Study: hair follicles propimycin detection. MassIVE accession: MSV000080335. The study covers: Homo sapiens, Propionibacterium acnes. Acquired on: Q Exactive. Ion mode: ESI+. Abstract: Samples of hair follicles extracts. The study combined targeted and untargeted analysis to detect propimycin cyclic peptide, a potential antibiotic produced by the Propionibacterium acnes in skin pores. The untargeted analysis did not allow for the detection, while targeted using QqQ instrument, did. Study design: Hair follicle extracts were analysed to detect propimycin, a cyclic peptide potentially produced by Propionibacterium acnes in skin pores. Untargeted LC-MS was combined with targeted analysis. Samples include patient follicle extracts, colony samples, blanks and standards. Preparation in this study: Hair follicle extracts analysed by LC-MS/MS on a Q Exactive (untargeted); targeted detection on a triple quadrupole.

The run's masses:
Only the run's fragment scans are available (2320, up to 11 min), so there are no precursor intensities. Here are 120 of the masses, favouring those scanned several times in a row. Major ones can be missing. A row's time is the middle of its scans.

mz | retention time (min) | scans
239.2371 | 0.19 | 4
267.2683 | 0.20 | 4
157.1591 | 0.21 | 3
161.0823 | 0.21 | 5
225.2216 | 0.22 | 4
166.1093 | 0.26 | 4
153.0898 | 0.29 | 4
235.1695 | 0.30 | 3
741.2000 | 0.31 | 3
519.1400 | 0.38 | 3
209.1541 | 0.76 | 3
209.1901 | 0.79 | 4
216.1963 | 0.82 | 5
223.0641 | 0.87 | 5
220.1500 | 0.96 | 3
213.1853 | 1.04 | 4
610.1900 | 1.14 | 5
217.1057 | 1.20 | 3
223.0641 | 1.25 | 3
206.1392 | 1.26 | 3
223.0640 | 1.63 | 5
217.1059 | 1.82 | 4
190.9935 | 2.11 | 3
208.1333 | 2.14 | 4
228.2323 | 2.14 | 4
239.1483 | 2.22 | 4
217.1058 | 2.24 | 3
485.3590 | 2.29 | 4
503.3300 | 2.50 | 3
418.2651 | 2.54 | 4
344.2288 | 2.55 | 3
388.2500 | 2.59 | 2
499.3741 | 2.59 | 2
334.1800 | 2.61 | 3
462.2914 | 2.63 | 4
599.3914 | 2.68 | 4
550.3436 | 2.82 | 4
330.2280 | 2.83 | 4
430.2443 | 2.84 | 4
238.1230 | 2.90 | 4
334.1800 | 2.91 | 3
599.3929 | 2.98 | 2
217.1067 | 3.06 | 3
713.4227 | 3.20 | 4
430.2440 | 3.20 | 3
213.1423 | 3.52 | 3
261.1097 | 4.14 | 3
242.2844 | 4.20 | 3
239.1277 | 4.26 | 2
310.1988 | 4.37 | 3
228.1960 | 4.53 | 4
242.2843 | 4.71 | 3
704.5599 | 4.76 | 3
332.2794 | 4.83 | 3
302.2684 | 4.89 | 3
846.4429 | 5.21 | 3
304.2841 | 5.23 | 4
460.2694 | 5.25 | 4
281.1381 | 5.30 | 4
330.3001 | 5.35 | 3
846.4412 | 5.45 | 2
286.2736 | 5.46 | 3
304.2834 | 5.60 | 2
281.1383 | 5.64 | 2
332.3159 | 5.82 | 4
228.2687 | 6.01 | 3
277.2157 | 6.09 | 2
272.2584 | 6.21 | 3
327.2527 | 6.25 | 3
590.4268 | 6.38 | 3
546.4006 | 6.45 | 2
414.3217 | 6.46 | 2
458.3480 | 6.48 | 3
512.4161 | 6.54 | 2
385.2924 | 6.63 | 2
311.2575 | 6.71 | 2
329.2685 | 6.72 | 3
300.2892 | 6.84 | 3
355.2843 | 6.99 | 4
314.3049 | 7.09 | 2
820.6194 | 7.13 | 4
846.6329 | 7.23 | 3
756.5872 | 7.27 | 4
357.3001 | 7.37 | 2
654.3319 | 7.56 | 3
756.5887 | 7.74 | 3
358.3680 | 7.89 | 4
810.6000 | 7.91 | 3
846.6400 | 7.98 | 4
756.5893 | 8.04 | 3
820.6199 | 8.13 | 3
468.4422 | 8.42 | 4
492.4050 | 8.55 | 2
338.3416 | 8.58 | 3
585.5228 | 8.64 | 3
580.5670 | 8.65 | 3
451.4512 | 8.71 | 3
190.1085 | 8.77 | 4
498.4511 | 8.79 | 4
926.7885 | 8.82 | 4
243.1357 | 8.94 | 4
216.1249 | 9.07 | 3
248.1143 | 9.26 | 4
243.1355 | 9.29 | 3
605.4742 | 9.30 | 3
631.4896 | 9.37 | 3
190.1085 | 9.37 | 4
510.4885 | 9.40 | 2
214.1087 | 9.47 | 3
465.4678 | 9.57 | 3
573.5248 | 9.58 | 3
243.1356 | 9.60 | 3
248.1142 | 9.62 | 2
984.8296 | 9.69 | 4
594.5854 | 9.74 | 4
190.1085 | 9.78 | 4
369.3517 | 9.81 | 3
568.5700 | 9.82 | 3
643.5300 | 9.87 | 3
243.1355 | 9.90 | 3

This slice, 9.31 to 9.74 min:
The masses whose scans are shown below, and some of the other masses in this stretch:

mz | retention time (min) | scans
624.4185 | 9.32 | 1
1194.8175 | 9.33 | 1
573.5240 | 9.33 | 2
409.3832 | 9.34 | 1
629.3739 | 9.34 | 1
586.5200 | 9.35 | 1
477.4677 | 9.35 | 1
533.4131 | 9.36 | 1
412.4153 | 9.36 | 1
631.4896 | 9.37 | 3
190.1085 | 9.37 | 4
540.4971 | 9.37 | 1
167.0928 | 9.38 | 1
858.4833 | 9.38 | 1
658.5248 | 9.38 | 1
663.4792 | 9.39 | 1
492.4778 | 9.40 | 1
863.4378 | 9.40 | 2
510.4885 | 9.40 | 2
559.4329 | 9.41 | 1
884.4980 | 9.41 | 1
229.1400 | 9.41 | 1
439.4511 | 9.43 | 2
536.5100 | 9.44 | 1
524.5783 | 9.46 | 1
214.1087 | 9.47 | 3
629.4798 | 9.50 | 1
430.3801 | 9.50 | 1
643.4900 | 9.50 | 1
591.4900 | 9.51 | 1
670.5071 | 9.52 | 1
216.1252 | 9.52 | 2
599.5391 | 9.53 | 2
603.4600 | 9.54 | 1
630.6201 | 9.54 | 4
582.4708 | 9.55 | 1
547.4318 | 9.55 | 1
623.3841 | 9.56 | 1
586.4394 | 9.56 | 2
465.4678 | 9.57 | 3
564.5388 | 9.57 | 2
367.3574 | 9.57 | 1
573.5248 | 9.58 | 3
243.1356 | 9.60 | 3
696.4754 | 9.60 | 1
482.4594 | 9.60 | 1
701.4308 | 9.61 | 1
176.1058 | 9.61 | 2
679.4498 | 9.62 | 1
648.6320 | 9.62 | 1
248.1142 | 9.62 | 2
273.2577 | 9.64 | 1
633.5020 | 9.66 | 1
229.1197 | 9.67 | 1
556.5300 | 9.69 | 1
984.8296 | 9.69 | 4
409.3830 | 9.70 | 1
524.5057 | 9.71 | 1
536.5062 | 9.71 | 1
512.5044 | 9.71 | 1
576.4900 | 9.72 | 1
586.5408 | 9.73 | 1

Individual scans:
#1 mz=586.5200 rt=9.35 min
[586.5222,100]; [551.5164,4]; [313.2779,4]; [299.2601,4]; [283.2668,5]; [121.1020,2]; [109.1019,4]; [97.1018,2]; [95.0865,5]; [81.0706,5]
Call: Small ions: 121.1020 C9H13+, 109.1019 C8H13+, 97.1018 C7H13+, 95.0865 C7H11+, 81.0706 C6H9+. No confident formula. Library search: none.

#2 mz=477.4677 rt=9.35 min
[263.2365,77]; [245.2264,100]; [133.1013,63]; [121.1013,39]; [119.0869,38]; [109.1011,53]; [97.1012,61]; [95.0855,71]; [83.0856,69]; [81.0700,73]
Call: Ion C32H61O2+, likely [M+H]+ of C32H60O2; structure open. Likely class: Fatty Acyls.
Possible structures for C32H60O2 [M+H]+ (probability):
  tetradecyl (8Z,11Z)-octadeca-8,11-dienoate, CCCCCCC=CCC=CCCCCCCC(=O)OCCCCCCCCCCCCCC, p=28%
  11-methyltridecyl (9Z,12Z)-octadeca-9,12-dienoate, CCCCCC=CCC=CCCCCCCCC(=O)OCCCCCCCCCCC(C)CC, p=9%
  12-methyltridecyl (9Z,12Z)-octadeca-9,12-dienoate, CCCCCC=CCC=CCCCCCCCC(=O)OCCCCCCCCCCCC(C)C, p=4%
  none of these, p=59%
Assigned peaks:
  81.0700 C6H9+
  83.0856 C6H11+
  95.0855 C7H11+
  97.1012 C7H13+
  109.1011 C8H13+
  121.1013 C9H13+
  133.1013 C10H13+
  245.2264 C18H29+
  263.2365 C18H31O+

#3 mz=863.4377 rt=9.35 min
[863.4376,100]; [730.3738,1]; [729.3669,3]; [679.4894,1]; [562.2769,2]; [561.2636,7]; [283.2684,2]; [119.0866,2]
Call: Ion formula probably C43H68NaO16+. A better scan would help confirm this.
Assigned peaks:
  561.2636 C28H42NaO10+
  863.4376 precursor

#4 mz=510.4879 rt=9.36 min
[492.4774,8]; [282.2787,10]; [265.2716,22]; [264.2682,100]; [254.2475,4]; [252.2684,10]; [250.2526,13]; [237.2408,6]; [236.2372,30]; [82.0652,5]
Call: Level 3: Cer 32:1;O2 | C32H63NO3 | [M+H]+.
Assigned peaks:
  82.0652 C5H8N+
  236.2372 C16H30N+
  250.2526 C17H32N+
  252.2684 C17H34N+
  264.2682 C18H34N+
  282.2787 C18H36NO+
  492.4774 C32H62NO2+ (loss of H2O)

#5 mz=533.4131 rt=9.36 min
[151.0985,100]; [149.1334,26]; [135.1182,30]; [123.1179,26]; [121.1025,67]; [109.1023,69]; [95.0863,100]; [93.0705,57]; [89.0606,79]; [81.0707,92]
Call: Small ions: 149.1334 C11H17+, 95.0863 C7H11+, 93.0705 C7H9+, 89.0606 C4H9O2+, 81.0707 C6H9+. Possible markers: 89.0606 (polyethylene glycol unit). No confident formula. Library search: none.

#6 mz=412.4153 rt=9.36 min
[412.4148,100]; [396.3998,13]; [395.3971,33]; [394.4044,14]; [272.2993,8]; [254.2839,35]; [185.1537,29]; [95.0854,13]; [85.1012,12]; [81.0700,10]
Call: Ion formula probably C26H54NO2+.
Possible structures for C26H53NO2 [M+H]+ (probability):
  NAE 24:0, CCCCCCCCCCCCCCCCCCCCCCCC(=O)NCCO, p=25%
  none of these, p=75%
Assigned peaks:
  81.0700 C6H9+
  85.1012 C6H13+
  95.0854 C7H11+
  185.1537 C11H21O2+
  254.2839 C17H36N+
  394.4044 C26H52NO+ (loss of H2O)
  412.4148 precursor

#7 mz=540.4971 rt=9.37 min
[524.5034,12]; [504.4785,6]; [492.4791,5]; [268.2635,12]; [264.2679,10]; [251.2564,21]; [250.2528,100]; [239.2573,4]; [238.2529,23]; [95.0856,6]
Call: Composition C33H66NO4+; not identified further.
Assigned peaks:
  95.0856 C7H11+
  238.2529 C16H32N+
  250.2528 C17H32N+
  264.2679 C18H34N+
  268.2635 C17H34NO+
  492.4791 C32H62NO2+ (loss of CH4O2)
  504.4785 C33H62NO2+ (loss of 2 H2O)

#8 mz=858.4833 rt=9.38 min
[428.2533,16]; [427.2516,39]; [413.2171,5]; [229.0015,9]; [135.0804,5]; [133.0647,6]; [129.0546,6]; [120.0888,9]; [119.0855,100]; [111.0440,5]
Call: Ion formula probably C43H72NO16+. This ion alone may not settle the call.
Assigned peaks:
  111.0440 C6H7O2+
  119.0855 C9H11+
  129.0546 C6H9O3+
  133.0647 C9H9O+
  135.0804 C9H11O+
  413.2171 C21H33O8+

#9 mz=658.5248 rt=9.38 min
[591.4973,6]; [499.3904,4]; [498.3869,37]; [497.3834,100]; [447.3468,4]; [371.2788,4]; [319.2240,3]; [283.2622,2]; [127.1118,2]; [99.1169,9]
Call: Tentatively CCCCC(CC)C(=O)OCC(COC(=O)C(CC)CCCC)(COC(=O)C(CC)CCCC)COC(=O)C(CC)CCCC or a related isomer (C37H68O8, [M+NH4]+). Likely class: Carboxylic acids and derivatives.
Possible structures for C37H68O8 [M+NH4]+ (probability):
  CCCCC(CC)C(=O)OCC(COC(=O)C(CC)CCCC)(COC(=O)C(CC)CCCC)COC(=O)C(CC)CCCC, p=42%
  [3-octanoyloxy-2,2-bis(octanoyloxymethyl)propyl] octanoate, CCCCCCCC(=O)OCC(COC(=O)CCCCCCC)(COC(=O)CCCCCCC)COC(=O)CCCCCCC, p=10%
  CCCC(CCC)C(=O)OCC(COC(=O)C(CCC)CCC)(COC(=O)C(CCC)CCC)COC(=O)C(CCC)CCC, p=6%
  CC(C)C(C(=O)OCC(COC(=O)C(C(C)C)C(C)C)(COC(=O)C(C(C)C)C(C)C)COC(=O)C(C(C)C)C(C)C)C(C)C, p=4%
  none of these, p=38%
Assigned peaks:
  99.1169 C7H15+
  371.2788 C21H39O5+
  497.3834 C29H53O6+

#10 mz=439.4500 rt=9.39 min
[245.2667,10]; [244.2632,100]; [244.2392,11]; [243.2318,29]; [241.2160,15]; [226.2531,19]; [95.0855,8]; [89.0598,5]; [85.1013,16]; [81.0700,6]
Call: Ion formula probably C29H59O2+. A better scan would help confirm this. Some main peaks are unassigned, so the spectrum may be mixed.

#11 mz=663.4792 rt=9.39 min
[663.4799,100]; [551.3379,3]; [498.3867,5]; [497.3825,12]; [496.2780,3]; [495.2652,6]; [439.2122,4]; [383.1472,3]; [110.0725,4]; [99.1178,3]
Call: Appears at about the same time as scan 9, and the two masses fit one molecule, C37H68O8, as [M+NH4]+ there and [M+Na]+ here. That would make the ion C37H68NaO8+.
Possible structures for C37H68O8 [M+Na]+ (probability):
  CCCCC(CC)C(=O)OCC(COC(=O)C(CC)CCCC)(COC(=O)C(CC)CCCC)COC(=O)C(CC)CCCC, p=17%
  [3-octanoyloxy-2,2-bis(octanoyloxymethyl)propyl] octanoate, CCCCCCCC(=O)OCC(COC(=O)CCCCCCC)(COC(=O)CCCCCCC)COC(=O)CCCCCCC, p=11%
  CC(C)C(C(=O)OCC(COC(=O)C(C(C)C)C(C)C)(COC(=O)C(C(C)C)C(C)C)COC(=O)C(C(C)C)C(C)C)C(C)C, p=4%
  CC(C)CCCCC(=O)OCC(COC(=O)CCCCC(C)C)(COC(=O)CCCCC(C)C)COC(=O)CCCCC(C)C, p=3%
  none of these, p=65%
Assigned peaks:
  99.1178 C7H15+
  663.4799 precursor

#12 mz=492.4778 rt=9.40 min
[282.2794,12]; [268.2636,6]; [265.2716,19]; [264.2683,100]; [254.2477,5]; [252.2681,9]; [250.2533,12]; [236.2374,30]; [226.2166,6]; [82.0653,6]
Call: Comes out with scan 4, and together they fit one molecule, C32H63NO3, as [M+H]+ there and [M+H-H2O]+ here. Cer 32:1;O2, C32H63NO3, [M+H-H2O]+; ceramide by its class-specific fragments.
Assigned peaks:
  82.0653 C5H8N+
  226.2166 C14H28NO+
  236.2374 C16H30N+
  250.2533 C17H32N+
  252.2681 C17H34N+
  254.2477 C16H32NO+
  264.2683 C18H34N+
  268.2636 C17H34NO+
  282.2794 C18H36NO+

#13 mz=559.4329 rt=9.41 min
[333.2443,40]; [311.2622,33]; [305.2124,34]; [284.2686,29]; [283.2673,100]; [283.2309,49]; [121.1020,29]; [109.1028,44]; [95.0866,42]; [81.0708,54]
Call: Ion formula probably C33H60NaO5+.
Assigned peaks:
  81.0708 C6H9+
  95.0866 C7H11+
  121.1020 C9H13+
  305.2124 C19H29O3+
  333.2443 C21H33O3+

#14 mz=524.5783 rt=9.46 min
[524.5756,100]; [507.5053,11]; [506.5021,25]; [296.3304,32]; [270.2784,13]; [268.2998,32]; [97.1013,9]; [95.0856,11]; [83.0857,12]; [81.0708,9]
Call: Small ions: 97.1013 C7H13+, 95.0856 C7H11+, 83.0857 C6H11+, 81.0708 C6H9+. No confident formula. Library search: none.

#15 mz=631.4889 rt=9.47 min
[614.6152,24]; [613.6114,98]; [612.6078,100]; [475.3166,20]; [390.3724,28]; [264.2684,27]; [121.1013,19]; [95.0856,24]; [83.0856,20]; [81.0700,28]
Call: Ion formula probably C37H68NaO6+. A better scan would help confirm this.

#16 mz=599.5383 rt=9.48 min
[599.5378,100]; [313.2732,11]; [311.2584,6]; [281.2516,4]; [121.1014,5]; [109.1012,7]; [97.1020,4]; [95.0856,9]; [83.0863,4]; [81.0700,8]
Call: Candidate ion formulas, none certain: C40H71O3+, score 0.63. If right, neutral C40H70O3, [M+H]+. Assuming C40H71O3+: assigned product ions: 313.2732 C19H37O3+, 311.2584 C19H35O3+, 121.1014 C9H13+, 109.1012 C8H13+, 97.1020 C7H13+, 95.0856 C7H11+, 83.0863 C6H11+, 81.0700 C6H9+. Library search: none.

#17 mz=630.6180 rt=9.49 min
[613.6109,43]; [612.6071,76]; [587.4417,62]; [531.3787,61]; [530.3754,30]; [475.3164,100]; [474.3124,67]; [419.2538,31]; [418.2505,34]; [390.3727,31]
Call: Ion formula probably C42H80NO2+. A better scan would help confirm this. Some main peaks are unassigned, so the spectrum may be mixed.

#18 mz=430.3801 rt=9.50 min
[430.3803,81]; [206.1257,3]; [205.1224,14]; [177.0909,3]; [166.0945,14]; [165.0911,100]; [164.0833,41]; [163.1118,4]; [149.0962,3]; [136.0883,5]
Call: No confident formula. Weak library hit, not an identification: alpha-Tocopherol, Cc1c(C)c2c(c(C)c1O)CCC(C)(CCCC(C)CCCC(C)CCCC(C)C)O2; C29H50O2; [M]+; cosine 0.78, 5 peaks.

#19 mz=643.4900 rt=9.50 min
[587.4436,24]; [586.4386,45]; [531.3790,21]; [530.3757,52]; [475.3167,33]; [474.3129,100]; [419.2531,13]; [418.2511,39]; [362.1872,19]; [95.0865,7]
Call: Small ions: 95.0865 C7H11+. No confident formula. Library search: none.

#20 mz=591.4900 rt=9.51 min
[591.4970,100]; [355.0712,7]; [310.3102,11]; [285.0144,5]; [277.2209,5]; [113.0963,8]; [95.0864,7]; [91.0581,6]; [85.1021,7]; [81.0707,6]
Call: Small ions: 95.0864 C7H11+, 85.1021 C6H13+, 81.0707 C6H9+. No confident formula. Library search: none.

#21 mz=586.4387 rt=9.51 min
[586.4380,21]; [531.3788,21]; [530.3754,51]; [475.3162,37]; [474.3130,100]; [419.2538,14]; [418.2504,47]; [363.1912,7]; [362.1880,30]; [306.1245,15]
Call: Ion C36H61NO3P+, likely [M+H]+ of C36H60NO3P; structure open. Likely class: Benzene and substituted derivatives.
Possible structures for C36H60NO3P [M+H]+ (probability):
  CCCCN(CCCC)P(=O)(Oc1ccc(C(C)(C)C)cc1C(C)(C)C)Oc1ccc(C(C)(C)C)cc1C(C)(C)C (in silico), p=11%
  CC(C)(C)c1cc(C(C)(C)C)c(OP(N)(=O)Oc2c(C(C)(C)C)cc(C(C)(C)C)cc2C(C)(C)C)c(C(C)(C)C)c1 (in silico), p=3%
  none of these, p=86%
Assigned peaks:
  306.1245 C16H21NO3P+
  362.1880 C20H29NO3P+
  418.2504 C24H37NO3P+
  474.3130 C28H45NO3P+
  530.3754 C32H53NO3P+ (loss of C4H8)
  586.4380 precursor

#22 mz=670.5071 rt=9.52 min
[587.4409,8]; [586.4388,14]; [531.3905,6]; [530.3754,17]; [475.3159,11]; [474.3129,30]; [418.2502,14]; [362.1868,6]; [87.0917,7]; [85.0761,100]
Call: Small ions: 87.0917 C4H11N2+, 85.0761 C4H9N2+. No confident formula. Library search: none.

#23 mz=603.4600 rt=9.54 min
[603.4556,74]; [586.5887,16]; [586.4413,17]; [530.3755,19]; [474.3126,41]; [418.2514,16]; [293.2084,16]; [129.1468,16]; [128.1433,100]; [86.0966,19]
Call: Small ions: 128.1433 C8H18N+, 86.0966 C5H12N+. Possible markers: 86.0966 (leucine or isoleucine immonium). No confident formula. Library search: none.

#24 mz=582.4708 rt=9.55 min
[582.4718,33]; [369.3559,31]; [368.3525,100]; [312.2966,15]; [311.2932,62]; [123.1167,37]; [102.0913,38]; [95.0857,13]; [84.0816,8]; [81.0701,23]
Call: Composition C34H64NO6+; not identified further.
Assigned peaks:
  81.0701 C6H9+
  84.0816 C5H10N+
  95.0857 C7H11+
  102.0913 C5H12NO+
  123.1167 C9H15+
  311.2932 C20H39O2+
  368.3525 C23H46NO2+
  582.4718 precursor

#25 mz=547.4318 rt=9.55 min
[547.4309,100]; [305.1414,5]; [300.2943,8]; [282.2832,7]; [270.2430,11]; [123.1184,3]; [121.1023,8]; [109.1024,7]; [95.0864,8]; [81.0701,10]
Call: Composition C32H60NaO5+; not identified further. This ion alone may not settle the call.

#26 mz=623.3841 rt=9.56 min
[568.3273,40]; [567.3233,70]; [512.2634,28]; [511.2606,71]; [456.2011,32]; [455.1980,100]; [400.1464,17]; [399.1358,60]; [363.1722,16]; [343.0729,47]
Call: Mass differences fit C4H8 to 567.3233. No confident formula. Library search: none.

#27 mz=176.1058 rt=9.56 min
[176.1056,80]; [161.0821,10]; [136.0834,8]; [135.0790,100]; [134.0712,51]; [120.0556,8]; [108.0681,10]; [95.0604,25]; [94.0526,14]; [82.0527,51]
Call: Ion formula probably C11H14NO+. The call may need more than this one scan.

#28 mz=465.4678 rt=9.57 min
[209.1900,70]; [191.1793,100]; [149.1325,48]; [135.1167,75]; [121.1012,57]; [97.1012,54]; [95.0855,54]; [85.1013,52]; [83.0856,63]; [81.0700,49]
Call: Candidate ion formulas, none certain: C31H61O2+, score 0.72. Assuming C31H61O2+: assigned product ions: 209.1900 C14H25O+, 191.1793 C14H23+, 149.1325 C11H17+, 135.1167 C10H15+, 121.1012 C9H13+, 97.1012 C7H13+, 95.0855 C7H11+, 85.1013 C6H13+, 83.0856 C6H11+, 81.0700 C6H9+. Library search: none.

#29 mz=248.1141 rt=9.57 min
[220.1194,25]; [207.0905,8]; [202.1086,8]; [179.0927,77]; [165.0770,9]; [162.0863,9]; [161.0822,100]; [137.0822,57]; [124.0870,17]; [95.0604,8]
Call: Ion formula probably C11H14N5O2+.
Assigned peaks:
  95.0604 C5H7N2+
  124.0870 C6H10N3+
  137.0822 C6H9N4+
  161.0822 C8H9N4+ (loss of C3H5NO2)
  165.0770 C7H9N4O+ (loss of C4H5NO)
  179.0927 C8H11N4O+ (loss of C3H3NO)
  202.1086 C10H12N5+ (loss of CH2O2)
  220.1194 C10H14N5O+ (loss of CO)

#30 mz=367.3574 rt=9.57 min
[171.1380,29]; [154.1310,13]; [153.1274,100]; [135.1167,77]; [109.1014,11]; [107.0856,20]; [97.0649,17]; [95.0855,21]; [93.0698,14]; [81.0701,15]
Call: Ion C24H47O2+, likely [M+H]+ of C24H46O2; structure open. Likely class: Fatty Acyls.
Possible structures for C24H46O2 [M+H]+ (probability):
  C=CCCCCCCCC(=O)OCCCCCCCCCCCCCC (in silico), p=16%
  none of these, p=84%
Assigned peaks:
  81.0701 C6H9+
  93.0698 C7H9+
  95.0855 C7H11+
  97.0649 C6H9O+
  107.0856 C8H11+
  109.1014 C8H13+
  135.1167 C10H15+
  153.1274 C10H17O+
  171.1380 C10H19O2+

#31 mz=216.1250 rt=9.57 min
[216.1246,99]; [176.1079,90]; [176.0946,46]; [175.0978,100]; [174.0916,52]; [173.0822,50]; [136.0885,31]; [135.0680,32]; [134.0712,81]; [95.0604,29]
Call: Ion formula probably C11H14N5+. The call may need more than this one scan.
Assigned peaks:
  95.0604 C5H7N2+
  134.0712 C7H8N3+ (loss of C4H6N2)
  173.0822 C9H9N4+ (loss of C2H5N)
  175.0978 C9H11N4+ (loss of C2H3N)
  216.1246 precursor

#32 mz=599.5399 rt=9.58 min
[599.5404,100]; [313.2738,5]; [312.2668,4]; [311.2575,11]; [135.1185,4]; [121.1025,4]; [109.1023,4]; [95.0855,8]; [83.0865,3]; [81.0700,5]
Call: Ion formula probably C40H71O3+.
Assigned peaks:
  81.0700 C6H9+
  83.0865 C6H11+
  95.0855 C7H11+
  311.2575 C19H35O3+
  313.2738 C19H37O3+
  599.5404 precursor

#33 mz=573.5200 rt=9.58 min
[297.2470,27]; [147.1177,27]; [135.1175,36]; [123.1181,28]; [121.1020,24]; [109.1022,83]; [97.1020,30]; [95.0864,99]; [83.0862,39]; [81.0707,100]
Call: Small ions: 147.1177 C11H15+, 135.1175 C10H15+, 121.1020 C9H13+, 97.1020 C7H13+, 95.0864 C7H11+, 83.0862 C6H11+, 81.0707 C6H9+. No confident formula. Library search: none.

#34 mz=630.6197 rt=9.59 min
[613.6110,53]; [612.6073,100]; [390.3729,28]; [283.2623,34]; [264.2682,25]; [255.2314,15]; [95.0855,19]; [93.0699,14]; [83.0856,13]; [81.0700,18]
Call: A weak lead: Cer 42:2;O2, C42H81NO3, [M+H-H2O]+. A better scan would help confirm this.
Assigned peaks:
  81.0700 C6H9+
  83.0856 C6H11+
  93.0699 C7H9+
  95.0855 C7H11+
  255.2314 C16H31O2+
  264.2682 C18H34N+
  283.2623 C18H35O2+
  390.3729 C26H48NO+
  612.6073 C42H78NO+ (loss of H2O)

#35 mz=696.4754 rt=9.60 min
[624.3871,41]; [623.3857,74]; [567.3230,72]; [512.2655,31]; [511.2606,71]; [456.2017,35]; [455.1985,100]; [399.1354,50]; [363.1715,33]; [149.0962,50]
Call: No confident formula. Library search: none.

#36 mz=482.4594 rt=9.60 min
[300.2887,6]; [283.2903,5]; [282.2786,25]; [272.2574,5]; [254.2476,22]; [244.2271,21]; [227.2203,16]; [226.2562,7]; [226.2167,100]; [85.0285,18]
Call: Ion C30H60NO3+, likely [M+H]+ of C30H59NO3; structure open. Likely class: Fatty Acyls.
Possible structures for C30H59NO3 [M+H]+ (probability):
  CCCCCCCCCCCCCCCC(=O)OCCNC(=O)CCCCCCCCCCC (in silico), p=16%
  none of these, p=84%
Assigned peaks:
  85.0285 C4H5O2+
  226.2167 C14H28NO+
  244.2271 C14H30NO2+
  254.2476 C16H32NO+
  272.2574 C16H34NO2+
  282.2786 C18H36NO+
  300.2887 C18H38NO2+

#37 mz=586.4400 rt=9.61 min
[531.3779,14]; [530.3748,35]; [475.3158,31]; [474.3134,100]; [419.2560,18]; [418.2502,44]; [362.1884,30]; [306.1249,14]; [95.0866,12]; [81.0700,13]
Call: Ion C36H61NO3P+, likely [M+H]+ of C36H60NO3P; structure open. Likely class: Benzene and substituted derivatives.
Possible structures for C36H60NO3P [M+H]+ (probability):
  CCCCN(CCCC)P(=O)(Oc1ccc(C(C)(C)C)cc1C(C)(C)C)Oc1ccc(C(C)(C)C)cc1C(C)(C)C (in silico), p=11%
  CC(C)(C)c1cc(C(C)(C)C)c(OP(N)(=O)Oc2c(C(C)(C)C)cc(C(C)(C)C)cc2C(C)(C)C)c(C(C)(C)C)c1 (in silico), p=3%
  none of these, p=86%
Assigned peaks:
  81.0700 C6H9+
  306.1249 C16H21NO3P+
  362.1884 C20H29NO3P+
  418.2502 C24H37NO3P+
  474.3134 C28H45NO3P+
  530.3748 C32H53NO3P+ (loss of C4H8)

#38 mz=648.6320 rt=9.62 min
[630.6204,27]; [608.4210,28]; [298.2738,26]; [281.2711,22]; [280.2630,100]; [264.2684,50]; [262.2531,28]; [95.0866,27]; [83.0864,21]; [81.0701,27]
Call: Lipid: Cer 42:2;O2 (C42H81NO3, [M+H]+).
Assigned peaks:
  81.0701 C6H9+
  83.0864 C6H11+
  95.0866 C7H11+
  262.2531 C18H32N+
  264.2684 C18H34N+
  280.2630 C18H34NO+
  298.2738 C18H36NO2+
  630.6204 C42H80NO2+ (loss of H2O)

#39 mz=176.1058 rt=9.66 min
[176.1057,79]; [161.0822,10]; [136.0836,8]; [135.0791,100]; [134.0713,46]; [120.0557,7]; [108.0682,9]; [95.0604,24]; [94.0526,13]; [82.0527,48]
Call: Ion formula probably C11H14NO+. The call may need more than this one scan.

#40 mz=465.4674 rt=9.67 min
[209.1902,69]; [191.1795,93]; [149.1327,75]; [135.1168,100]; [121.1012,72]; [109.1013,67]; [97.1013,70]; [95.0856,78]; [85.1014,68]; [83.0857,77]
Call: Candidate ion formulas, none certain: C31H61O2+, score 0.76. Assuming C31H61O2+: fragment formulas: 209.1902 C14H25O+, 191.1795 C14H23+, 149.1327 C11H17+, 135.1168 C10H15+, 121.1012 C9H13+, 109.1013 C8H13+, 97.1013 C7H13+, 95.0856 C7H11+, 85.1014 C6H13+, 83.0857 C6H11+. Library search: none.

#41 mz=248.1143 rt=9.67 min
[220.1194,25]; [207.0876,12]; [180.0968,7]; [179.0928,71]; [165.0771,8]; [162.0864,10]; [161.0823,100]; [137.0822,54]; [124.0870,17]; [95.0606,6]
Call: Ion formula probably C11H14N5O2+.
Assigned peaks:
  95.0606 C5H7N2+
  124.0870 C6H10N3+
  137.0822 C6H9N4+
  161.0823 C8H9N4+ (loss of C3H5NO2)
  165.0771 C7H9N4O+ (loss of C4H5NO)
  179.0928 C8H11N4O+ (loss of C3H3NO)
  207.0876 C9H11N4O2+ (loss of C2H3N)
  220.1194 C10H14N5O+ (loss of CO)

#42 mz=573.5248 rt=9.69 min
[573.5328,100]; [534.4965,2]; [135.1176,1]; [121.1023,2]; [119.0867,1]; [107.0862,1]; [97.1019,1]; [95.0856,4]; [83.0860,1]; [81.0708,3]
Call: Small ions: 135.1176 C10H15+, 107.0862 C8H11+, 97.1019 C7H13+, 95.0856 C7H11+, 83.0860 C6H11+, 81.0708 C6H9+. No confident formula. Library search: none.

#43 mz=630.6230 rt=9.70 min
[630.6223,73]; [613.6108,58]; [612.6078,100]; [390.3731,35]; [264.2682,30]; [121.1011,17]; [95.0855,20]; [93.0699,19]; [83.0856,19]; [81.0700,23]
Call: Ion formula probably C42H80NO2+. A better scan would help confirm this.
Assigned peaks:
  81.0700 C6H9+
  83.0856 C6H11+
  93.0699 C7H9+
  95.0855 C7H11+
  121.1011 C9H13+
  264.2682 C18H34N+
  390.3731 C26H48NO+
  612.6078 C42H78NO+ (loss of H2O)
  630.6223 precursor

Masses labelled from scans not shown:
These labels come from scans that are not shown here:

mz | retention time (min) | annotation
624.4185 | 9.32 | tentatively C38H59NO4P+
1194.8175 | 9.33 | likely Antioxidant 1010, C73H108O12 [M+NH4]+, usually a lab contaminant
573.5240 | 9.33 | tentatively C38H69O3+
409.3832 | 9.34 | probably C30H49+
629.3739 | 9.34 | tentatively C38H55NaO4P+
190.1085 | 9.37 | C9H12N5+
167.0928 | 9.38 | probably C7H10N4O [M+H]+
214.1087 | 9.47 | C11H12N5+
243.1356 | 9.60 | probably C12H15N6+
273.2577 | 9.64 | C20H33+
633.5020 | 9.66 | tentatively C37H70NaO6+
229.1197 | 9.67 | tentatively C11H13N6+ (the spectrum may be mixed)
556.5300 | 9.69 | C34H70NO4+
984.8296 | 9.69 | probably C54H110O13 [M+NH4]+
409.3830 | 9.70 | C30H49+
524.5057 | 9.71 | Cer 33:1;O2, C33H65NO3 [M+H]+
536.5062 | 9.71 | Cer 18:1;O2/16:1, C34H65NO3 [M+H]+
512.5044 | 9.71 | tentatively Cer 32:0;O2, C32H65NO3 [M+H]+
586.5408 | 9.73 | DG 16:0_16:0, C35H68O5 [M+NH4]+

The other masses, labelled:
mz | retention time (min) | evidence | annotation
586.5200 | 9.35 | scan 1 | unknown
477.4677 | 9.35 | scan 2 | probably C32H60O2 [M+H]+
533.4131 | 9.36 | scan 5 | unknown
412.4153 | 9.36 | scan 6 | tentatively C26H54NO2+
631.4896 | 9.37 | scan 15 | tentatively C37H68NaO6+
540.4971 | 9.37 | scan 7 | C33H66NO4+
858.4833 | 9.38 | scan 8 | tentatively C43H72NO16+
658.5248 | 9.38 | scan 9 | tentatively CCCCC(CC)C(=O)OCC(COC(=O)C(CC)CCCC)(COC(=O)C(CC)CCCC)COC(=O)C(CC)CCCC or an isomer, C37H68O8 [M+NH4]+, usually a lab contaminant
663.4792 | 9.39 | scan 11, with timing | probably [M+Na]+ of the molecule that gives 658.5248 (C37H68O8), usually a lab contaminant
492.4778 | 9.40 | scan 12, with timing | probably [M+H-H2O]+ of the molecule that gives 510.4885 (Cer 32:1;O2)
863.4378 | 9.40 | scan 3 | tentatively C43H68NaO16+
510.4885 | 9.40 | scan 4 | Cer 32:1;O2, C32H63NO3 [M+H]+
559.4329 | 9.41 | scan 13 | tentatively C33H60NaO5+
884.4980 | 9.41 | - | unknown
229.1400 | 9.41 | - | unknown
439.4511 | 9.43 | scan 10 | tentatively C29H59O2+ (the spectrum may be mixed)
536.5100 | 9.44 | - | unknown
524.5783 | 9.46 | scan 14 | unknown
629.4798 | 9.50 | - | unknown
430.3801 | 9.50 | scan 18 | unknown
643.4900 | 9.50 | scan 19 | unknown
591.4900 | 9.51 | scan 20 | unknown
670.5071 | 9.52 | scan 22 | unknown
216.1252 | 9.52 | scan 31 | tentatively C11H14N5+
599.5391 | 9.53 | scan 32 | tentatively C40H71O3+
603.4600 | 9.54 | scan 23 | unknown
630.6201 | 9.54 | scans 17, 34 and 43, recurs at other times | tentatively Cer 42:2;O2, C42H81NO3 [M+H-H2O]+ (perhaps background, or a peak's tail)
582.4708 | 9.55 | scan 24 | C34H64NO6+
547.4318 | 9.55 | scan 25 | probably C32H60NaO5+
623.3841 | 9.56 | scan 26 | unknown
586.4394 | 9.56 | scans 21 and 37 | probably C36H60NO3P [M+H]+
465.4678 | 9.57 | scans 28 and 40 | unknown
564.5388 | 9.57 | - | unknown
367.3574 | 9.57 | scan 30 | probably C24H46O2 [M+H]+
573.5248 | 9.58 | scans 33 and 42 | unknown
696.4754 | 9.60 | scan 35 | unknown
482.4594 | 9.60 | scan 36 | probably C30H59NO3 [M+H]+
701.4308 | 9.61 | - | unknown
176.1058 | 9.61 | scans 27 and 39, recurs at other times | tentatively C11H14NO+ (perhaps background, or a peak's tail)
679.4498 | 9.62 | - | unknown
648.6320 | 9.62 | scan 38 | Cer 42:2;O2, C42H81NO3 [M+H]+
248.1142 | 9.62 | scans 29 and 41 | tentatively C11H14N5O2+
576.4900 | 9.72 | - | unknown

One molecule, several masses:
- At 9.38 min, 2 masses probably come from one molecule, tentatively CCCCC(CC)C(=O)OCC(COC(=O)C(CC)CCCC)(COC(=O)C(CC)CCCC)COC(=O)C(CC)CCCC or an isomer (C37H68O8), usually a lab contaminant: 658.5248 [M+NH4]+ and 663.4792 [M+Na]+.
- At 9.40 min, 2 masses probably come from one molecule, Cer 32:1;O2 (C32H63NO3): 510.4885 [M+H]+ and 492.4778 [M+H-H2O]+.